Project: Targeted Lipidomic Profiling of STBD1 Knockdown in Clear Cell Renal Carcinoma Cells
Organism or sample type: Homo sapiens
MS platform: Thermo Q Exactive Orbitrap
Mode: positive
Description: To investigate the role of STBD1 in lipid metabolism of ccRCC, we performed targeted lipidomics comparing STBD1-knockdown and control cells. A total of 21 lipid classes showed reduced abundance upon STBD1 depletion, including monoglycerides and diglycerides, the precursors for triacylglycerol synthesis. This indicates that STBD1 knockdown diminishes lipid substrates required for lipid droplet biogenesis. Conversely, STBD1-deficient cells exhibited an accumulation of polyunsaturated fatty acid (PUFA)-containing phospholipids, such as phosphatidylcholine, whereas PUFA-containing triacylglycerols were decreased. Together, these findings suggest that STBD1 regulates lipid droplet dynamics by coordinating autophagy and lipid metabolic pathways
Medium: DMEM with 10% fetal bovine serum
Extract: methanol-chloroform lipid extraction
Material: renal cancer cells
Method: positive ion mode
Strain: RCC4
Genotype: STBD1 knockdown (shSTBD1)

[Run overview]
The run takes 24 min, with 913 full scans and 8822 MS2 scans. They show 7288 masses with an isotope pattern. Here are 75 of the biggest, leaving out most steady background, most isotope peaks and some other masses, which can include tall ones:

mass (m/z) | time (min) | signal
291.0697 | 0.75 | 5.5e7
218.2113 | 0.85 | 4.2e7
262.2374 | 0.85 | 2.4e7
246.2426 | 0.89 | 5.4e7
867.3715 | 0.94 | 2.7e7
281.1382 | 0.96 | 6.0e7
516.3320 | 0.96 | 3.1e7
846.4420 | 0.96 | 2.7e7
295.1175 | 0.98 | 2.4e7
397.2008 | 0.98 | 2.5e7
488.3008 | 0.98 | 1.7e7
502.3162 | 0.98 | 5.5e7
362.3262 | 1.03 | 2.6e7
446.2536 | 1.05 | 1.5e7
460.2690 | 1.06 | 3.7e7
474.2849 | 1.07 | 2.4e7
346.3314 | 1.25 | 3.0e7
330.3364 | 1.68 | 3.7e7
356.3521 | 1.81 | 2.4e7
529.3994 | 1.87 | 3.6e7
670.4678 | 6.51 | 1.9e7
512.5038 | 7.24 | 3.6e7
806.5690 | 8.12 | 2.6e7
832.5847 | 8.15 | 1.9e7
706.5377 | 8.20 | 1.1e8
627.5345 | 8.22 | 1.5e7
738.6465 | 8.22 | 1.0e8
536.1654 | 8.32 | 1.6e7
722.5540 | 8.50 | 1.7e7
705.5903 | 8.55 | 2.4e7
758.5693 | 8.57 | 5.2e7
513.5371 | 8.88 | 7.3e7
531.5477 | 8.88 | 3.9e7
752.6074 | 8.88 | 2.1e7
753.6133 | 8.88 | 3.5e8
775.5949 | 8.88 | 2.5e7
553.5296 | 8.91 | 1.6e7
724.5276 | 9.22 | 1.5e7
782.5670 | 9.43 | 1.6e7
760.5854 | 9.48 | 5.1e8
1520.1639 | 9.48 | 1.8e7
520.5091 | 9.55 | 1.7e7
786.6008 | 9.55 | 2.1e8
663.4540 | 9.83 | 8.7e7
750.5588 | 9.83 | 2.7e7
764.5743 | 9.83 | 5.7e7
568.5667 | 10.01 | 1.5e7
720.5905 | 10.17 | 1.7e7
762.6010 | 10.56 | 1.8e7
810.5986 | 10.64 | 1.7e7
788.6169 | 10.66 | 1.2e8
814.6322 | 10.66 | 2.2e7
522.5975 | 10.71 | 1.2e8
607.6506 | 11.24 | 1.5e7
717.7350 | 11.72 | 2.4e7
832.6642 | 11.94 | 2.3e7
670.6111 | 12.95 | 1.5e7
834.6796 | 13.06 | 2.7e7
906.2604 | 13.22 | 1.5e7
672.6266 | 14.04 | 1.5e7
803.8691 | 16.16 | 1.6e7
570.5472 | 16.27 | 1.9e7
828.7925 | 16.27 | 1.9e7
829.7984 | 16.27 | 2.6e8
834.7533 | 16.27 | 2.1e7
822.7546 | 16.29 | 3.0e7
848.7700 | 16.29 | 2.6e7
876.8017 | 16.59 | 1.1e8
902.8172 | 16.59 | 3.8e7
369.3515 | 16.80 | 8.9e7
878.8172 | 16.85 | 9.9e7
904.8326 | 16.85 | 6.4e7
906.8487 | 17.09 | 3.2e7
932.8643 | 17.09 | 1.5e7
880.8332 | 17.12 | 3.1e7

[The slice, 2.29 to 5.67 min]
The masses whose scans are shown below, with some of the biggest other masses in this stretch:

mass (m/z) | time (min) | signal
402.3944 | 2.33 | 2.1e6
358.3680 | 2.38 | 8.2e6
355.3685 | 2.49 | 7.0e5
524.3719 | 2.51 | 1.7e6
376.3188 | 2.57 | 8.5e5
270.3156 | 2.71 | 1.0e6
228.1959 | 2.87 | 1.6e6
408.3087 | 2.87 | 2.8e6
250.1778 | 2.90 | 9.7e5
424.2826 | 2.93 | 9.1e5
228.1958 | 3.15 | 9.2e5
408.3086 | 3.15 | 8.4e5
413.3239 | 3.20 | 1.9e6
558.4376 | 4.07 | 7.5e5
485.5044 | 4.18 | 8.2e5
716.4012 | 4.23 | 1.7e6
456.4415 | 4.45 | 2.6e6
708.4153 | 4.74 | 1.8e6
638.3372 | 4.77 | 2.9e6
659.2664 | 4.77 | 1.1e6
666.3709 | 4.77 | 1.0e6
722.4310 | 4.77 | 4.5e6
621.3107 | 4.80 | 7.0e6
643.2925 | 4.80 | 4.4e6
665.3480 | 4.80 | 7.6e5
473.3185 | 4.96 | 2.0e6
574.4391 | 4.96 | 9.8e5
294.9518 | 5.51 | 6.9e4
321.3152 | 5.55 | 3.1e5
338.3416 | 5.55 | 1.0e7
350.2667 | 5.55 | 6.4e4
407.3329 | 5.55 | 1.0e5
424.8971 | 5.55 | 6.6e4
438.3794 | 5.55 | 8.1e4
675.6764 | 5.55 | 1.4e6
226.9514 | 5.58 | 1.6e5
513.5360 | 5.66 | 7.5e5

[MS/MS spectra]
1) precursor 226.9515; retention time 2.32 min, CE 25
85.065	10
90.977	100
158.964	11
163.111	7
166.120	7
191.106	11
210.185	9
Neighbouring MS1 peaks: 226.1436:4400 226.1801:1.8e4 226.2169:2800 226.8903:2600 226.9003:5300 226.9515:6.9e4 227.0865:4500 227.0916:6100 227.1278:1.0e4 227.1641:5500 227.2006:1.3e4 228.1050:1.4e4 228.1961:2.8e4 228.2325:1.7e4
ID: Likely salt cluster ion.

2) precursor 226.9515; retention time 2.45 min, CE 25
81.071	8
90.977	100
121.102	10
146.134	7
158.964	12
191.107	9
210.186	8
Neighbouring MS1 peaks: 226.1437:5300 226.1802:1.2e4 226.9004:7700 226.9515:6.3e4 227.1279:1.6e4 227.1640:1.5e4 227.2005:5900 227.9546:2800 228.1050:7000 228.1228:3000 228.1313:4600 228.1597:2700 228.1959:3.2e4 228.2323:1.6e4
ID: Likely salt cluster ion.

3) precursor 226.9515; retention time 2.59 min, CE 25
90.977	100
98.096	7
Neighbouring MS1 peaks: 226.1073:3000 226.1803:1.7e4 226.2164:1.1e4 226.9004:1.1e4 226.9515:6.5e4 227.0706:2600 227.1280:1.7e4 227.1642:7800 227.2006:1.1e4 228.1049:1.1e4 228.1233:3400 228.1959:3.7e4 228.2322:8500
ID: Likely salt cluster ion. This scan alone may not settle the call.

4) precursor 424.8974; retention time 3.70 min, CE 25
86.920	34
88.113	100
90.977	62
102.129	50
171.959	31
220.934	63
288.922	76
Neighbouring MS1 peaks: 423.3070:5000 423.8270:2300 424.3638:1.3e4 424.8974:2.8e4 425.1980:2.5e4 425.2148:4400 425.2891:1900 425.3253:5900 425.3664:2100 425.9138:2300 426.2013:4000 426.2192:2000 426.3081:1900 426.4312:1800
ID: Likely inorganic or metal-containing ion. The spectrum may be mixed.

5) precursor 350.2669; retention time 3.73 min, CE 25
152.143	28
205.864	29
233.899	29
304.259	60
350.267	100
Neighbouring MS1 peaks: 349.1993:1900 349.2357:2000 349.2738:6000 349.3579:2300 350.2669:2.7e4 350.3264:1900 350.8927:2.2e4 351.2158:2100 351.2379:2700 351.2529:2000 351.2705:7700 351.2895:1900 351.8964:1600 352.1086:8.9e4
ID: Tentative composition C19H37NNaO3+. Another ion of the same compound would help confirm this.

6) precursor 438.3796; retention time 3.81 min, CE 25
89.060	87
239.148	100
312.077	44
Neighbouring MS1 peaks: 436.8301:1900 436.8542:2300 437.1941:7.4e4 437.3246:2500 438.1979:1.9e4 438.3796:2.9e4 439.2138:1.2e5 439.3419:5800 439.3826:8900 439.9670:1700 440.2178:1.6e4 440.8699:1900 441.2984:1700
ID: The ion is C23H52NO6+. This scan alone may not settle the call.

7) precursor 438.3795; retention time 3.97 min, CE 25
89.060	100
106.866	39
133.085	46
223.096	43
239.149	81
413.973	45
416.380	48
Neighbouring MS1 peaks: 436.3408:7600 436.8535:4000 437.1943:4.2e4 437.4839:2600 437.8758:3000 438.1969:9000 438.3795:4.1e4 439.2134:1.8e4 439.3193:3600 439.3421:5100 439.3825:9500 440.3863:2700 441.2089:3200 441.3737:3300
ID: The ion is C23H52NO6+. This scan alone may not settle the call.

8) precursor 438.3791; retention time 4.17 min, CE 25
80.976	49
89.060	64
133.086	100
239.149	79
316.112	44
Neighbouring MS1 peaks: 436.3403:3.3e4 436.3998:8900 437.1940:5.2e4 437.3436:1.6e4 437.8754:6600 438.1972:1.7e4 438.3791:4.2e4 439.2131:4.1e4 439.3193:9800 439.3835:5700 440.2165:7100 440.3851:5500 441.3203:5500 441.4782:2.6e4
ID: Tentative composition C23H52NO6+.

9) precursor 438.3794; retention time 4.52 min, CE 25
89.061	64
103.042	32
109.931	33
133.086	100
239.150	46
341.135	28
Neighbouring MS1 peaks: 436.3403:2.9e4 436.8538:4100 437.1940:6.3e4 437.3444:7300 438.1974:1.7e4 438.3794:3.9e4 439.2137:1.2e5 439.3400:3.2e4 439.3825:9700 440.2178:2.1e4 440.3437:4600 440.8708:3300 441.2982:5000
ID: C23H52NO6+; most likely C23H48O6 as [M+NH4]+. No structure assigned. Class: Organooxygen compounds.
Ranked candidates for C23H48O6 [M+NH4]+: 2-[2-[2-[2-(2-tridecoxyethoxy)ethoxy]ethoxy]ethoxy]ethanol, CCCCCCCCCCCCCOCCOCCOCCOCCOCCO 0.15 | CCCCCCCCCCCC(C)OCCOCCOCCOCCOCCO (in silico) 0.05 | other 0.80
Peak formulas, by exact mass: m/z 239.150 C10H23O6+

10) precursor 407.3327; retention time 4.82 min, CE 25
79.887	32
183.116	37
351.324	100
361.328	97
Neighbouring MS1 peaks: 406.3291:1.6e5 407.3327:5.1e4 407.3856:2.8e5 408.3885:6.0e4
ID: Tentative composition C23H45NNaO3+. What was isolated is the M+1 isotope of that ion. The spectrum may be mixed.

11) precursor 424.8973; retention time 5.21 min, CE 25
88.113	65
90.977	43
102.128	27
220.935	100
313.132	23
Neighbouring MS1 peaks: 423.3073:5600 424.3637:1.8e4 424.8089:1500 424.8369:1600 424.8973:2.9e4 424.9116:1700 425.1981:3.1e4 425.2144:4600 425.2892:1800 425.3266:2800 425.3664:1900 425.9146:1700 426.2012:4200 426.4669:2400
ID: Likely inorganic or metal-containing ion. This scan alone may not settle the call. The spectrum may be mixed.

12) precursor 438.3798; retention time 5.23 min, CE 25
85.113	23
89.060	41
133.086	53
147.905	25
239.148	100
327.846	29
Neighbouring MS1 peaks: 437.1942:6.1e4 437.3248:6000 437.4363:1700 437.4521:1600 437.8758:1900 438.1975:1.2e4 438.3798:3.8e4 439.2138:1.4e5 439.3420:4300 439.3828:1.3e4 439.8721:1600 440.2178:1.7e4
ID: Tentative composition C23H52NO6+. This scan alone may not settle the call.

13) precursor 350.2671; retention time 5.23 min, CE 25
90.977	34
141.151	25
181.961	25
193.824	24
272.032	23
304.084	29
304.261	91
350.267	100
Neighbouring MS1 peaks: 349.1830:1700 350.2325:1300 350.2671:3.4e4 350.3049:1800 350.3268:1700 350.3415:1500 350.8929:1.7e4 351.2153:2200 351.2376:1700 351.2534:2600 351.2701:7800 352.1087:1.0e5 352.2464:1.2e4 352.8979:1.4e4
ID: Tentative composition C19H37NNaO3+. This scan alone may not settle the call.

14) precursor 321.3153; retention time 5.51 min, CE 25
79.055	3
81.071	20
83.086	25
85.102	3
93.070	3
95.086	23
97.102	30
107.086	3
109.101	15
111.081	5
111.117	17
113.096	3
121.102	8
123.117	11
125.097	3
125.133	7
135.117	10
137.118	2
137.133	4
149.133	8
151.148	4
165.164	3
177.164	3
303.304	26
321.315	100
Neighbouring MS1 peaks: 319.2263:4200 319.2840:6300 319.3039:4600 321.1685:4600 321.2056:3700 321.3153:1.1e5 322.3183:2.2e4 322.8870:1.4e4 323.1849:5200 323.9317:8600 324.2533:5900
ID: The ion is C22H41O+.
Peak formulas, by exact mass: m/z 321.315 C22H41O+ precursor | m/z 177.164 C13H21+ | m/z 165.164 C12H21+ | m/z 151.148 C11H19+ | m/z 149.133 C11H17+ | m/z 137.133 C10H17+ | m/z 135.117 C10H15+ | m/z 125.133 C9H17+ | m/z 125.097 C8H13O+ | m/z 123.117 C9H15+ | m/z 121.102 C9H13+ | m/z 113.096 C7H13O+ | m/z 111.117 C8H15+ | m/z 111.081 C7H11O+ | m/z 109.101 C8H13+ | m/z 107.086 C8H11+ | m/z 97.102 C7H13+ | m/z 95.086 C7H11+ | m/z 93.070 C7H9+ | m/z 85.102 C6H13+ | m/z 83.086 C6H11+ | m/z 81.071 C6H9+ | m/z 79.055 C6H7+

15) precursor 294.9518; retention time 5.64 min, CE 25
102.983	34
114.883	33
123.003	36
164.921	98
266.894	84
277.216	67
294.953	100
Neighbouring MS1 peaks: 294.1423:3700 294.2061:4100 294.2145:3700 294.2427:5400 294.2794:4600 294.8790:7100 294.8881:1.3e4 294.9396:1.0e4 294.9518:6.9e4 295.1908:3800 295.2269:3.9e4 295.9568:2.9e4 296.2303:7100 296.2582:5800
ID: Likely inorganic or metal-containing ion. This scan alone may not settle the call. The spectrum may be mixed.

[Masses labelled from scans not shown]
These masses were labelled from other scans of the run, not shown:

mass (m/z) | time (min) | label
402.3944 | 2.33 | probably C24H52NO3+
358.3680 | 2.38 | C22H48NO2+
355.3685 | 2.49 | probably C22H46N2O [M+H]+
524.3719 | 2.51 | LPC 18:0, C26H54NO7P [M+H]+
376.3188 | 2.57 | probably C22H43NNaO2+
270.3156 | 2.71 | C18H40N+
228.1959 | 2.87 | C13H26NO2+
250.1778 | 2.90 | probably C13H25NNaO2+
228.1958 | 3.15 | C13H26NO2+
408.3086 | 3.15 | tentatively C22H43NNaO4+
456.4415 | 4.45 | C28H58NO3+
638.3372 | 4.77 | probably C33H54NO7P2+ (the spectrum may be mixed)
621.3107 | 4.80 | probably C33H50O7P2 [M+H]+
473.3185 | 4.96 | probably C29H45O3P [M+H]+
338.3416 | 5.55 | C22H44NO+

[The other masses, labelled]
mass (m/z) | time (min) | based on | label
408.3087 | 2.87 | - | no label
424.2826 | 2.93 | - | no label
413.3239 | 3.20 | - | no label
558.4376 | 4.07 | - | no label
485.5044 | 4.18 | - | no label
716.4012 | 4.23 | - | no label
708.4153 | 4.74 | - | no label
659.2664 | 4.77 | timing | probably [M+K]+ of the molecule that gives 621.3107 (C33H50O7P2)
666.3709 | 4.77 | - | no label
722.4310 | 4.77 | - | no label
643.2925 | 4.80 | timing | probably [M+Na]+ of the molecule that gives 621.3107 (C33H50O7P2)
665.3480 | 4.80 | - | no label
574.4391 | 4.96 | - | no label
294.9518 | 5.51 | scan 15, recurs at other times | probably an inorganic or metal-containing ion (perhaps background, or a peak's tail)
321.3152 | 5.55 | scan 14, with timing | probably [M+H-NH3]+ of the molecule that gives 338.3416 (C22H43NO)
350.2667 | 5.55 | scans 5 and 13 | tentatively C19H37NNaO3+
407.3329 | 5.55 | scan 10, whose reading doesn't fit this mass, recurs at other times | no label (perhaps background, or a peak's tail)
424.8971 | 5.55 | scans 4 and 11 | probably an inorganic or metal-containing ion
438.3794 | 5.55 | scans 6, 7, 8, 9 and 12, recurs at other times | probably C23H48O6 [M+NH4]+ (perhaps background, or a peak's tail)
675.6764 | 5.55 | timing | probably [2M+H]+ of the molecule that gives 338.3416 (C22H43NO)
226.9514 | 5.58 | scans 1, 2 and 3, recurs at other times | probably a salt cluster ion (perhaps background, or a peak's tail)
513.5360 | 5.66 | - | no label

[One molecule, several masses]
- At 4.80 min, 3 masses probably come from one molecule, C33H50O7P2: 621.3107 [M+H]+, 643.2925 [M+Na]+ and 659.2664 [M+K]+.
- At 5.55 min, 3 masses probably come from one molecule, C22H43NO: 338.3416 [M+H]+, 675.6764 [2M+H]+ and 321.3152 [M+H-NH3]+.